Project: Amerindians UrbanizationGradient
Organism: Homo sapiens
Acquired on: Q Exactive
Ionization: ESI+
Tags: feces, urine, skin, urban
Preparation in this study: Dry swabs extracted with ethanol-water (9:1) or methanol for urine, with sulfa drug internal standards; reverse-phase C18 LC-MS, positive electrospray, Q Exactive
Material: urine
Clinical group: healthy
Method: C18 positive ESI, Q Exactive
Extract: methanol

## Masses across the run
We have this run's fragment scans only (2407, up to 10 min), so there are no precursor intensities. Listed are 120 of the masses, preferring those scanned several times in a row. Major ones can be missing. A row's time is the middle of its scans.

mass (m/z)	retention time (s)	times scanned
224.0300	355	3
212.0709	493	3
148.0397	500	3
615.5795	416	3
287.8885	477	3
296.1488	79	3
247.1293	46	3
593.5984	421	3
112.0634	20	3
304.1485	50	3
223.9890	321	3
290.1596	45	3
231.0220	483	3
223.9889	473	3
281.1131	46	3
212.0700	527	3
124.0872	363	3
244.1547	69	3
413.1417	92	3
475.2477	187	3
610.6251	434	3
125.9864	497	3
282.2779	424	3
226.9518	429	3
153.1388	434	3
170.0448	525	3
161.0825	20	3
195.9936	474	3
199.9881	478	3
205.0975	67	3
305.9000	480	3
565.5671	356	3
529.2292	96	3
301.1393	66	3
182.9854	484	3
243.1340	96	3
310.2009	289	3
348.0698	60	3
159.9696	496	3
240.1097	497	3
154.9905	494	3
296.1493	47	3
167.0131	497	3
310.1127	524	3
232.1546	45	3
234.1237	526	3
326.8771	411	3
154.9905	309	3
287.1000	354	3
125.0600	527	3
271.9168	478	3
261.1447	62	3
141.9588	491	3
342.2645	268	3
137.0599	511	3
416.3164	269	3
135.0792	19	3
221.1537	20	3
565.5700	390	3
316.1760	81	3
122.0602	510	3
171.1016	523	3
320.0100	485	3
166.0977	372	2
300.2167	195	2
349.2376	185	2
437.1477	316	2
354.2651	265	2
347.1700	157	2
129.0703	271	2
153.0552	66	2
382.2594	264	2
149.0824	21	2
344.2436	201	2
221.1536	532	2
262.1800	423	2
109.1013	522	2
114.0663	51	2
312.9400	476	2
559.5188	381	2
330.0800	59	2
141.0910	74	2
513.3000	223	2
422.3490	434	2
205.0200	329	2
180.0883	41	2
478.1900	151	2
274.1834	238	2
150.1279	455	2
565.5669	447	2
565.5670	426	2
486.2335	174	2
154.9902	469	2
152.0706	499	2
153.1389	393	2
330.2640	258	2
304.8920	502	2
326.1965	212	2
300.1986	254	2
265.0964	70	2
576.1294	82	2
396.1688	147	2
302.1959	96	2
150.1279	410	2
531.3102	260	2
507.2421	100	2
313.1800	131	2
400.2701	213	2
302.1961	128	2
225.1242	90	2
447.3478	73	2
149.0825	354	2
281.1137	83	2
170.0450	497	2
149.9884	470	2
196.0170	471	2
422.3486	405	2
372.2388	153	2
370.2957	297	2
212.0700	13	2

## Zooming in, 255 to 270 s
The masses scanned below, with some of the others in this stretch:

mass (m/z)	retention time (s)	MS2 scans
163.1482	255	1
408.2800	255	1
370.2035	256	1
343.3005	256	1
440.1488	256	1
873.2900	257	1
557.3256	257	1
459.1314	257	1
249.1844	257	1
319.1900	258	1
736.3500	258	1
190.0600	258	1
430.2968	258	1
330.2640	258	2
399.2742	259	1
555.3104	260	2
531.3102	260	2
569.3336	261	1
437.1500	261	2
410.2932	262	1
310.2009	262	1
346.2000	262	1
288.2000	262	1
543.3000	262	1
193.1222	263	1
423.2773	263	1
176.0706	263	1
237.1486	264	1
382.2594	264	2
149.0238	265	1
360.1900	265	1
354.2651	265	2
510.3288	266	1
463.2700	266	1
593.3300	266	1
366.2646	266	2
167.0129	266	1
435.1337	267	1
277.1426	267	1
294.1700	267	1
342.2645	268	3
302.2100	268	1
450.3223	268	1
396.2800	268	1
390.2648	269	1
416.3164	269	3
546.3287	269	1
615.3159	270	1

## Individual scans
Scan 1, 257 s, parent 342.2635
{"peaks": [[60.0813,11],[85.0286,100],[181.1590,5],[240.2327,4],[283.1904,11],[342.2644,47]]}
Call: CAR 12:1, C19H35NO4, [M+H]+; acylcarnitine by its class-specific fragments.
Annotated peaks:
  60.0813: C3H10N+
  85.0286: C4H5O2+
  181.1590: C12H21O+
  240.2327: C15H30NO+
  283.1904: C16H27O4+ (loss of C3H9N)
  342.2644: C19H36NO4+ (precursor)

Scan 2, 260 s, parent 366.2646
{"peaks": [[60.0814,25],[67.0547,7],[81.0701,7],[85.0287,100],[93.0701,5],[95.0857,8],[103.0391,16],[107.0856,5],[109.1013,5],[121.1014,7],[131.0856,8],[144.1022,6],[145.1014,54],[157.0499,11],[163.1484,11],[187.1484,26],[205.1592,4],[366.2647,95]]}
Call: Fragments are those of a acylcarnitine. Mass fits CAR 14:3, C21H35NO4, as [M+H]+.
Annotated peaks:
  60.0814: C3H10N+
  67.0547: C5H7+
  81.0701: C6H9+
  85.0287: C4H5O2+
  93.0701: C7H9+
  95.0857: C7H11+
  103.0391: C4H7O3+
  107.0856: C8H11+
  109.1013: C8H13+
  121.1014: C9H13+
  131.0856: C10H11+
  144.1022: C7H14NO2+
  145.1014: C11H13+
  157.0499: C7H9O4+
  163.1484: C12H19+
  187.1484: C14H19+
  205.1592: C14H21O+
  366.2647: C21H36NO4+ (precursor)

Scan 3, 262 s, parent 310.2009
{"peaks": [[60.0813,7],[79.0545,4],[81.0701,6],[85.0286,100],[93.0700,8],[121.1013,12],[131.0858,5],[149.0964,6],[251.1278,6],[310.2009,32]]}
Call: [M+H]+ of CAR 10:3, C17H27NO4 (rule-based lipid annotation).
Annotated peaks:
  60.0813: C3H10N+
  79.0545: C6H7+
  81.0701: C6H9+
  85.0286: C4H5O2+
  93.0700: C7H9+
  121.1013: C9H13+
  131.0858: C10H11+
  149.0964: C10H13O+
  251.1278: C14H19O4+ (loss of C3H9N)
  310.2009: C17H28NO4+ (precursor)

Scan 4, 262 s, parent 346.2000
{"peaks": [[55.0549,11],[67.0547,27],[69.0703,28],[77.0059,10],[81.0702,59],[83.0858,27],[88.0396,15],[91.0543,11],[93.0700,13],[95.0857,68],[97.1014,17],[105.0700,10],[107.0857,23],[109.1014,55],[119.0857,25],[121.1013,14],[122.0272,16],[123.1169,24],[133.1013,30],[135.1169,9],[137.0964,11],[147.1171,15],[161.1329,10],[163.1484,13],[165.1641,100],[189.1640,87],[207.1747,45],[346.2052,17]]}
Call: Formula candidates: C20H28NO4+ 0.58. Assuming C20H28NO4+: fragments: 207.1747 C14H23O+, 189.1640 C14H21+, 165.1641 C12H21+, 163.1484 C12H19+, 161.1329 C12H17+, 147.1171 C11H15+, 137.0964 C9H13O+, 135.1169 C10H15+, 133.1013 C10H13+, 123.1169 C9H15+, 121.1013 C9H13+, 119.0857 C9H11+, 109.1014 C8H13+, 107.0857 C8H11+, 105.0700 C8H9+, 97.1014 C7H13+, 95.0857 C7H11+, 93.0700 C7H9+, 91.0543 C7H7+, 83.0858 C6H11+, 81.0702 C6H9+, 69.0703 C5H9+, 67.0547 C5H7+, 55.0549 C4H7+.

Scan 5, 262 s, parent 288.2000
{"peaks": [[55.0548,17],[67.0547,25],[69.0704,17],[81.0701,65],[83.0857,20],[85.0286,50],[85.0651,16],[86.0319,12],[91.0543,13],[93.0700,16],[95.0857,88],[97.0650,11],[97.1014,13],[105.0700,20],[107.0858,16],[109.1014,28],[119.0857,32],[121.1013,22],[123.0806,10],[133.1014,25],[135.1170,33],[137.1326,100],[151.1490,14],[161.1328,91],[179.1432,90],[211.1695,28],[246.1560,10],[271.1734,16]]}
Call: Best ion formula, uncertain: C15H30NO2S+. (p = 0.59).
Annotated peaks:
  55.0548: C4H7+
  67.0547: C5H7+
  69.0704: C5H9+
  81.0701: C6H9+
  83.0857: C6H11+
  85.0286: C4H5O2+
  85.0651: C5H9O+
  91.0543: C7H7+
  93.0700: C7H9+
  95.0857: C7H11+
  97.0650: C6H9O+
  97.1014: C7H13+
  105.0700: C8H9+
  107.0858: C8H11+
  109.1014: C8H13+
  119.0857: C9H11+
  121.1013: C9H13+
  123.0806: C8H11O+
  133.1014: C10H13+
  135.1170: C10H15+
  137.1326: C10H17+
  151.1490: C11H19+
  161.1328: C12H17+
  179.1432: C12H19O+
  211.1695: C13H23O2+ (loss of C2H7NS)
  271.1734: C15H27O2S+ (loss of NH3)

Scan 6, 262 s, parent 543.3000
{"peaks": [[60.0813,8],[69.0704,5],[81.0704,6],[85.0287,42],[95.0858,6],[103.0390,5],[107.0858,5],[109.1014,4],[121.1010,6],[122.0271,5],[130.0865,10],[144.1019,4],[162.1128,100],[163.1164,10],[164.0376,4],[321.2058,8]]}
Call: Small ions: 162.1128 C7H16NO3+, 130.0865 C6H12NO2+, 121.1010 C9H13+, 103.0390 C4H7O3+, 95.0858 C7H11+, 85.0287 C4H5O2+, 81.0704 C6H9+, 60.0813 C3H10N+. Often a marker: 85.0287 (the acylcarnitine marker); isomers are possible.

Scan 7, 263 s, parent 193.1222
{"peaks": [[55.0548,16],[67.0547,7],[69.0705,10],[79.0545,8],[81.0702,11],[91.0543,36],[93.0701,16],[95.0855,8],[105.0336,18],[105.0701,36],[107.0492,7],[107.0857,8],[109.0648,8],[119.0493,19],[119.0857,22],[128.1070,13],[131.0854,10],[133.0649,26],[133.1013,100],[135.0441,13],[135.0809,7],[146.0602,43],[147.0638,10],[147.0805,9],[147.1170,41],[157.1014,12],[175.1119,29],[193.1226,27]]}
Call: Ion formula C12H17O2+; adduct and structure open. (p = 1.00).
Ranked candidates:
  0.27 Jasmonic acid, CCC=CCC1C(=O)CCC1CC(=O)O as [M+H-H2O]+
  0.08 CC1(C)C2CC=C(C=CC(=O)O)C1C2 as [M+H]+
  0.65 other
Annotated peaks:
  55.0548: C4H7+
  67.0547: C5H7+
  69.0705: C5H9+
  79.0545: C6H7+
  81.0702: C6H9+
  91.0543: C7H7+
  93.0701: C7H9+
  95.0855: C7H11+ (loss of C5H6O2)
  105.0336: C7H5O+ (loss of C5H12O)
  105.0701: C8H9+ (loss of C4H8O2)
  107.0492: C7H7O+ (loss of C5H10O)
  107.0857: C8H11+ (loss of C4H6O2)
  109.0648: C7H9O+ (loss of C5H8O)
  119.0493: C8H7O+ (loss of C4H10O)
  119.0857: C9H11+ (loss of C3H6O2)
  131.0854: C10H11+ (loss of C2H6O2)
  133.0649: C9H9O+ (loss of C3H8O)
  133.1013: C10H13+ (loss of C2H4O2)
  135.0441: C8H7O2+ (loss of C4H10)
  135.0809: C9H11O+ (loss of C3H6O)
  147.0805: C10H11O+ (loss of C2H6O)
  147.1170: C11H15+ (loss of CH2O2)
  157.1014: C12H13+ (loss of 2 H2O)
  175.1119: C12H15O+ (loss of H2O)
  193.1226: C12H17O2+ (precursor)

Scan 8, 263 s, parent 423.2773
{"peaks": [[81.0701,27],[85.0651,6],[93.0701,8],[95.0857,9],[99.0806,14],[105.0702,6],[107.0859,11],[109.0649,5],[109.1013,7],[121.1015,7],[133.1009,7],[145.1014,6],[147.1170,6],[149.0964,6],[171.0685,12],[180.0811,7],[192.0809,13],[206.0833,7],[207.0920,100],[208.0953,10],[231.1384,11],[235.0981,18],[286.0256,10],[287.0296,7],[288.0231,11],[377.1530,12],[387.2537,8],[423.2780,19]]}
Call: Small ions: 149.0964 C10H13O+, 147.1170 C11H15+, 145.1014 C11H13+, 133.1009 C10H13+, 121.1015 C9H13+, 109.1013 C8H13+, 107.0859 C8H11+, 105.0702 C8H9+, 99.0806 C6H11O+, 95.0857 C7H11+, 93.0701 C7H9+, 85.0651 C5H9O+, 81.0701 C6H9+. Formula candidates: C25H35N4O2+ 0.10.

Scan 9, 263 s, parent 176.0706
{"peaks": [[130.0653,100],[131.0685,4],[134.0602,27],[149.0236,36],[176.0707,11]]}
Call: [M+H]+ of C10H9NO2; a weak lead is Indole-3-acetic acid, O=C(O)Cc1c[nH]c2ccccc12 or something close to it. (p = 0.52). Likely class: Indoles and derivatives.
Ranked candidates for C10H9NO2 [M+H]+:
  0.30 Indole-3-acetic acid, O=C(O)Cc1c[nH]c2ccccc12
  0.04 1H-indol-3-ylmethyl formate, O=COCc1c[nH]c2ccccc12
  0.66 other
Annotated peaks:
  130.0653: C9H8N+ (loss of CH2O2)
  134.0602: C8H8NO+ (loss of C2H2O)
  176.0707: C10H10NO2+ (precursor)

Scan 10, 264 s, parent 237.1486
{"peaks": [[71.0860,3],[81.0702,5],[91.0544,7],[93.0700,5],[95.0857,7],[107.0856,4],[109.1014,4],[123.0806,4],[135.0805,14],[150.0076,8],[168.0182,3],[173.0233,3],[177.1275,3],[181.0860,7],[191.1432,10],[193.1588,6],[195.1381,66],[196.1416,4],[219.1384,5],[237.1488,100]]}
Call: Ion formula C14H21O3+; adduct and structure open. (p = 1.00).
Annotated peaks:
  71.0860: C5H11+
  81.0702: C6H9+
  91.0544: C7H7+
  93.0700: C7H9+
  95.0857: C7H11+
  107.0856: C8H11+
  109.1014: C8H13+
  123.0806: C8H11O+
  135.0805: C9H11O+
  177.1275: C12H17O+ (loss of C2H4O2)
  181.0860: C10H13O3+ (loss of C4H8)
  191.1432: C13H19O+ (loss of CH2O2)
  193.1588: C13H21O+ (loss of CO2)
  195.1381: C12H19O2+ (loss of C2H2O)
  219.1384: C14H19O2+ (loss of H2O)
  237.1488: C14H21O3+ (precursor)

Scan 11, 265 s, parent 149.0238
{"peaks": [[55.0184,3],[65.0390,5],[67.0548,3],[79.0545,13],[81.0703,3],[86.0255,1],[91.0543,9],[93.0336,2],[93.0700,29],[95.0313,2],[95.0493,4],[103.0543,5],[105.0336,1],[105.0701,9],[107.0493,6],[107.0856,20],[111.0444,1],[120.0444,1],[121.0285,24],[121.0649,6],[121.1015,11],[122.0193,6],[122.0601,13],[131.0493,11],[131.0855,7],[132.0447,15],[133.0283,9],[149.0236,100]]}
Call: Ion formula C8H5O3+; adduct and structure open. This scan alone may not settle the call.

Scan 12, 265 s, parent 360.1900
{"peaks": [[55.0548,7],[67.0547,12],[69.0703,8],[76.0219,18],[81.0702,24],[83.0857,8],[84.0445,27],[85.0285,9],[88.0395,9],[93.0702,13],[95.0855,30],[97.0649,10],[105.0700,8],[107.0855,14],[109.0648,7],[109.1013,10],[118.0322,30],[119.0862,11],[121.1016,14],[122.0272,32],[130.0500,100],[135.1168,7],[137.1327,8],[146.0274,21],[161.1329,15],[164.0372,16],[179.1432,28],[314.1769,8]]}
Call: Small ions: 161.1329 C12H17+, 137.1327 C10H17+, 135.1168 C10H15+, 130.0500 C5H8NO3+, 121.1016 C9H13+, 119.0862 C9H11+, 109.1013 C8H13+, 107.0855 C8H11+, 105.0700 C8H9+, 97.0649 C6H9O+, 95.0855 C7H11+, 93.0702 C7H9+, 88.0395 C3H6NO2+, 85.0285 C4H5O2+, 84.0445 C4H6NO+, 83.0857 C6H11+, 81.0702 C6H9+, 69.0703 C5H9+, 67.0547 C5H7+, 55.0548 C4H7+. Often a marker: 84.0445 (glutamate or glutamine fragment); isomers are possible.

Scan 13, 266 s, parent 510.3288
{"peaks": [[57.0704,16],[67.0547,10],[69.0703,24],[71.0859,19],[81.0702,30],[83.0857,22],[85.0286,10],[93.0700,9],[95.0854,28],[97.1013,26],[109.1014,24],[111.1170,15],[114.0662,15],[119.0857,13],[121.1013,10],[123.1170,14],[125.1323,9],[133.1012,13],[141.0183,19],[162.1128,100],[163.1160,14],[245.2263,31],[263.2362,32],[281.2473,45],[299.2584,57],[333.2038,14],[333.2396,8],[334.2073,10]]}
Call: Ion formula C24H48NO10+; adduct and structure open. (p = 0.93). Likely class: Fatty Acyls.
Annotated peaks:
  57.0704: C4H9+
  67.0547: C5H7+
  69.0703: C5H9+
  71.0859: C5H11+
  81.0702: C6H9+
  83.0857: C6H11+
  85.0286: C4H5O2+
  93.0700: C7H9+
  95.0854: C7H11+
  97.1013: C7H13+
  109.1014: C8H13+
  111.1170: C8H15+
  119.0857: C9H11+
  121.1013: C9H13+
  123.1170: C9H15+
  125.1323: C9H17+
  133.1012: C10H13+
  141.0183: C6H5O4+
  162.1128: C7H16NO3+
  245.2263: C18H29+
  263.2362: C18H31O+
  281.2473: C18H33O2+
  299.2584: C18H35O3+

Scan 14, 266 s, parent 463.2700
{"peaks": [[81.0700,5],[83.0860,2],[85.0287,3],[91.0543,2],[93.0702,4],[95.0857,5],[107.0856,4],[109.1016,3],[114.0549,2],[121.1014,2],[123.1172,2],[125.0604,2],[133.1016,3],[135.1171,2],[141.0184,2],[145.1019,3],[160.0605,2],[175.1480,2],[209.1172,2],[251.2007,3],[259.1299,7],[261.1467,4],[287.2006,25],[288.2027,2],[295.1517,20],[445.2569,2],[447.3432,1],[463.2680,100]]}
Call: Best ion formula, uncertain: C24H40NaO7+. This ion alone may not settle the call. (p = 0.72).
Annotated peaks:
  81.0700: C6H9+
  83.0860: C6H11+
  85.0287: C4H5O2+
  91.0543: C7H7+
  93.0702: C7H9+
  95.0857: C7H11+
  107.0856: C8H11+
  109.1016: C8H13+
  121.1014: C9H13+
  123.1172: C9H15+
  125.0604: C7H9O2+
  133.1016: C10H13+
  135.1171: C10H15+
  141.0184: C6H5O4+
  145.1019: C11H13+
  175.1480: C13H19+
  209.1172: C12H17O3+
  251.2007: C16H27O2+
  259.1299: C14H20NaO3+
  261.1467: C14H22NaO3+
  287.2006: C19H27O2+
  295.1517: C14H24NaO5+
  445.2569: C24H38NaO6+ (loss of H2O)
  463.2680: C24H40NaO7+ (precursor)

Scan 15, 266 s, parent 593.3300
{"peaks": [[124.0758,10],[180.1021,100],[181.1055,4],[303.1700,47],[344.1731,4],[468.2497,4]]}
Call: [M+H]+ of C33H44N4O6; best candidate, uncertain: Urobilinogen, CCC1=C(C)C(Cc2[nH]c(Cc3[nH]c(CC4NC(=O)C(C)=C4CC)c(C)c3CCC(=O)O)c(CCC(=O)O)c2C)NC1=O. (p = 0.70).
Ranked candidates for C33H44N4O6 [M+H]+:
  0.70 Urobilinogen, CCC1=C(C)C(Cc2[nH]c(Cc3[nH]c(CC4NC(=O)C(C)=C4CC)c(C)c3CCC(=O)O)c(CCC(=O)O)c2C)NC1=O
  0.06 CCC1=C(C)C(Cc2[nH]c(Cc3[nH]c(CC4NC(=O)C(CC)=C4C)c(C)c3CCC(=O)O)c(CCC(=O)O)c2C)NC1=O
  0.24 other
Annotated peaks:
  124.0758: C7H10NO+
  180.1021: C10H14NO2+
  303.1700: C17H23N2O3+
  468.2497: C26H34N3O5+

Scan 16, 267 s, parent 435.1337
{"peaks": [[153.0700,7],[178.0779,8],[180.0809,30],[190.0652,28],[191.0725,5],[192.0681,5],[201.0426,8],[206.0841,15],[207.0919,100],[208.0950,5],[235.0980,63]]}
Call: Ion C22H20ClN6O2+, likely [M+H]+ of C22H19ClN6O2; structure open. (p = 0.81).
Annotated peaks:
  153.0700: C12H9+
  180.0809: C13H10N+
  190.0652: C14H8N+
  201.0426: C8H10ClN2O2+
  206.0841: C14H10N2+•
  207.0919: C14H11N2+
  235.0980: C14H11N4+

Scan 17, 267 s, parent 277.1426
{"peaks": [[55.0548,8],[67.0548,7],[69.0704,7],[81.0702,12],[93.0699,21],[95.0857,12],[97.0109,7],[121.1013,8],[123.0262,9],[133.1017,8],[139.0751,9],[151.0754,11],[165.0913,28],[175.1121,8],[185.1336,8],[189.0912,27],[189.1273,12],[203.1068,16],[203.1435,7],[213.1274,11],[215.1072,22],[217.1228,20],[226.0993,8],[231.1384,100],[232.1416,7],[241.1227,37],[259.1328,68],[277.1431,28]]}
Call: Ion formula C16H21O4+; adduct and structure open. (p = 1.00).
Annotated peaks:
  55.0548: C4H7+
  67.0548: C5H7+
  69.0704: C5H9+
  81.0702: C6H9+
  93.0699: C7H9+
  95.0857: C7H11+
  121.1013: C9H13+
  133.1017: C10H13+
  139.0751: C8H11O2+
  151.0754: C9H11O2+
  165.0913: C10H13O2+
  175.1121: C12H15O+
  185.1336: C14H17+ (loss of C2H4O4)
  189.0912: C12H13O2+ (loss of C4H8O2)
  189.1273: C13H17O+ (loss of C3H4O3)
  203.1068: C13H15O2+ (loss of C3H6O2)
  203.1435: C14H19O+ (loss of C2H2O3)
  213.1274: C15H17O+ (loss of CH2O2 + H2O)
  215.1072: C14H15O2+ (loss of C2H6O2)
  217.1228: C14H17O2+ (loss of C2H4O2)
  231.1384: C15H19O2+ (loss of CH2O2)
  241.1227: C16H17O2+ (loss of 2 H2O)
  259.1328: C16H19O3+ (loss of H2O)
  277.1431: C16H21O4+ (precursor)

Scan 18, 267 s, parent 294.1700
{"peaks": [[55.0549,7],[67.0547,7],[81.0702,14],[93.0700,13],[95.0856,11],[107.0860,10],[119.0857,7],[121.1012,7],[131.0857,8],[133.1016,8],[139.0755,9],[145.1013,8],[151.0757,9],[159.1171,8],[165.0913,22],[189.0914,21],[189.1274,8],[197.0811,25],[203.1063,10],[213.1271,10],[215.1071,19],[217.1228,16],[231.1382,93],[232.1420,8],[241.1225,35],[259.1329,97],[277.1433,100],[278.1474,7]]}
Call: Ion C16H24NO4+, likely [M+NH4]+ of C16H20O4; structure open. (p = 0.97).
Ranked candidates for C16H20O4 [M+NH4]+:
  0.26 CC1=C(C)C(=O)C(CCC2(C)CCC(=O)O2)=C(C)C1=O
  0.74 other
Annotated peaks:
  55.0549: C4H7+
  67.0547: C5H7+
  81.0702: C6H9+
  93.0700: C7H9+
  95.0856: C7H11+
  107.0860: C8H11+
  119.0857: C9H11+
  121.1012: C9H13+
  131.0857: C10H11+
  133.1016: C10H13+
  139.0755: C8H11O2+
  145.1013: C11H13+
  151.0757: C9H11O2+
  159.1171: C12H15+
  165.0913: C10H13O2+
  189.0914: C12H13O2+
  189.1274: C13H17O+
  197.0811: C10H13O4+ (loss of C6H11N)
  203.1063: C13H15O2+ (loss of C3H9NO2)
  213.1271: C15H17O+
  215.1071: C14H15O2+
  217.1228: C14H17O2+ (loss of C2H7NO2)
  231.1382: C15H19O2+ (loss of CH5NO2)
  241.1225: C16H17O2+ (loss of 2 H2O + NH3)
  259.1329: C16H19O3+ (loss of H2O + NH3)
  277.1433: C16H21O4+ (loss of NH3)

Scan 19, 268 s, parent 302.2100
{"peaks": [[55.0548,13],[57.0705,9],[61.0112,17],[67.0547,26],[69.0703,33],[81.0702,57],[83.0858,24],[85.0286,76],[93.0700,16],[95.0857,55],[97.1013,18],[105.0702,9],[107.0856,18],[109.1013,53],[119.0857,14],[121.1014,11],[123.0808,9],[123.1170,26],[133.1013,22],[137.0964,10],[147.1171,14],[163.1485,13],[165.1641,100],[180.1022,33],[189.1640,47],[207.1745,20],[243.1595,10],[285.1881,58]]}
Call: Small ions: 165.1641 C12H21+, 163.1485 C12H19+, 147.1171 C11H15+, 137.0964 C9H13O+, 133.1013 C10H13+, 123.1170 C9H15+, 123.0808 C8H11O+, 121.1014 C9H13+, 119.0857 C9H11+, 109.1013 C8H13+, 107.0856 C8H11+, 105.0702 C8H9+, 97.1013 C7H13+, 95.0857 C7H11+, 93.0700 C7H9+, 85.0286 C4H5O2+, 83.0858 C6H11+, 81.0702 C6H9+, 69.0703 C5H9+, 67.0547 C5H7+, 57.0705 C4H9+, 55.0548 C4H7+.

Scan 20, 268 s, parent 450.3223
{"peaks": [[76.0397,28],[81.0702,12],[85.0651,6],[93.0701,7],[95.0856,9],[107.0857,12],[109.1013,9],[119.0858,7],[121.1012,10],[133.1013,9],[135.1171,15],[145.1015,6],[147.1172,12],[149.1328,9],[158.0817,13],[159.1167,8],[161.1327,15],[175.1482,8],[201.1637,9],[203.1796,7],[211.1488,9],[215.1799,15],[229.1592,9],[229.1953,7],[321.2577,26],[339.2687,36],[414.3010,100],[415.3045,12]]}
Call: Level 2: Glycoursodeoxycholic acid | C26H43NO5 | [M+H]+ | CC(CCC(=O)NCC(=O)O)C1CCC2C3C(O)CC4CC(O)CCC4(C)C3CCC12C Alternative with the same formula: glycodeoxycholic acid (CC(CCC(=O)NCC(=O)O)C1CCC2C3CCC4CC(O)CCC4(C)C3CC(O)C12C).
Annotated peaks:
  76.0397: C2H6NO2+
  81.0702: C6H9+
  85.0651: C5H9O+
  93.0701: C7H9+
  95.0856: C7H11+
  107.0857: C8H11+
  109.1013: C8H13+
  119.0858: C9H11+
  121.1012: C9H13+
  133.1013: C10H13+
  135.1171: C10H15+
  145.1015: C11H13+
  147.1172: C11H15+
  149.1328: C11H17+
  158.0817: C7H12NO3+
  159.1167: C12H15+
  161.1327: C12H17+
  175.1482: C13H19+
  201.1637: C15H21+
  203.1796: C15H23+
  211.1488: C16H19+
  215.1799: C16H23+
  229.1592: C16H21O+
  229.1953: C17H25+
  321.2577: C24H33+
  339.2687: C24H35O+
  414.3010: C26H40NO3+ (loss of 2 H2O)

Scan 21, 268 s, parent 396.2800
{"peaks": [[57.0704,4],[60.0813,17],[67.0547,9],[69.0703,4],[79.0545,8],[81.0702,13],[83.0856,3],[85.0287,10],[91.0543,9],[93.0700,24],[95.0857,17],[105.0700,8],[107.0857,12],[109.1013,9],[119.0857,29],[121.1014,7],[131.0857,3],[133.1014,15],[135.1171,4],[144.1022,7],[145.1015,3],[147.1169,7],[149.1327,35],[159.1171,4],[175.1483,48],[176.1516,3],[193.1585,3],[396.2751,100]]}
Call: Small ions: 159.1171 C12H15+, 149.1327 C11H17+, 147.1169 C11H15+, 145.1015 C11H13+, 144.1022 C7H14NO2+, 135.1171 C10H15+, 133.1014 C10H13+, 131.0857 C10H11+, 121.1014 C9H13+, 119.0857 C9H11+, 109.1013 C8H13+, 107.0857 C8H11+, 105.0700 C8H9+, 95.0857 C7H11+, 93.0700 C7H9+, 91.0543 C7H7+, 85.0287 C4H5O2+, 83.0856 C6H11+, 81.0702 C6H9+, 79.0545 C6H7+, 69.0703 C5H9+, 67.0547 C5H7+, 60.0813 C3H10N+, 57.0704 C4H9+. Often a marker: 91.0543 (benzyl or tropylium), 85.0287 (the acylcarnitine marker); isomers are possible.

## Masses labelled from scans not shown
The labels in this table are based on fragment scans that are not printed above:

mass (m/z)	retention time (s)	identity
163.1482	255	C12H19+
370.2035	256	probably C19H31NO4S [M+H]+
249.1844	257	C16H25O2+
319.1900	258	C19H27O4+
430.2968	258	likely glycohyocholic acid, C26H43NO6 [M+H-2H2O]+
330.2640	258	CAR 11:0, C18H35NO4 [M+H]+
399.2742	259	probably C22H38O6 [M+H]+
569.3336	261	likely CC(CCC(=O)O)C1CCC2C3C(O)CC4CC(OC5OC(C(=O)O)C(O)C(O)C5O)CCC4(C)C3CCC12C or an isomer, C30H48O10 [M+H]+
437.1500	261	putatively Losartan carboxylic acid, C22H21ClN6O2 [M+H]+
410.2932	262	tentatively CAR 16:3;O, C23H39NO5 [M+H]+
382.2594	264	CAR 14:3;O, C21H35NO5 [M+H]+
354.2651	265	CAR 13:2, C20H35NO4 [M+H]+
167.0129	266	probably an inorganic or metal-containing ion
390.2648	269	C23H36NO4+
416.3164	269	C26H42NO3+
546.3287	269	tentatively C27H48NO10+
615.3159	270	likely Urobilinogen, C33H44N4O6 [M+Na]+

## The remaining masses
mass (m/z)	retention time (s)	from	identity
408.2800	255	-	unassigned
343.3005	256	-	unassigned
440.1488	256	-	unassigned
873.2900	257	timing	probably [2M+H]+ of the molecule that gives 437.1500 (putatively Losartan carboxylic acid)
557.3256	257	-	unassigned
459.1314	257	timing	probably [M+Na]+ of the molecule that gives 437.1500 (putatively Losartan carboxylic acid)
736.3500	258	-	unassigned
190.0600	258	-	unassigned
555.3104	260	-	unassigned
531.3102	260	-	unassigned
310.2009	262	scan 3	CAR 10:3, C17H27NO4 [M+H]+
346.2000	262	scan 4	unassigned
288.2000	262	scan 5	tentatively C15H30NO2S+
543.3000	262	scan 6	unassigned
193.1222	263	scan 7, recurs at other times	C12H17O2+ (perhaps background, or a peak's tail)
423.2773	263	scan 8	unassigned
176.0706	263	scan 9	tentatively Indole-3-acetic acid or an isomer, C10H9NO2 [M+H]+
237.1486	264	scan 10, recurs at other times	C14H21O3+ (perhaps background, or a peak's tail)
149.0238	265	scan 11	probably C8H5O3+
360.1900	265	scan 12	unassigned
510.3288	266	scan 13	C24H48NO10+
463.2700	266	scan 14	tentatively C24H40NaO7+
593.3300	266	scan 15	tentatively Urobilinogen, C33H44N4O6 [M+H]+
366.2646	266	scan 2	CAR 14:3, C21H35NO4 [M+H]+
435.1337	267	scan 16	probably C22H19ClN6O2 [M+H]+
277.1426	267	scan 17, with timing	probably [M+H]+ of the molecule that gives 294.1700 (C16H20O4)
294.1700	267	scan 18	probably C16H20O4 [M+NH4]+
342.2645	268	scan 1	CAR 12:1, C19H35NO4 [M+H]+
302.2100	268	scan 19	unassigned
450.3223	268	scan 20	putatively Glycoursodeoxycholic acid or an isomer, C26H43NO5 [M+H]+
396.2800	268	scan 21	unassigned

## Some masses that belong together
- At 261 s, 3 masses probably come from one molecule, putatively Losartan carboxylic acid (C22H21ClN6O2): 437.1500 [M+H]+, 459.1314 [M+Na]+ and 873.2900 [2M+H]+.
- At 267 s, 2 masses probably come from one molecule, C16H20O4: 294.1700 [M+NH4]+ and 277.1426 [M+H]+.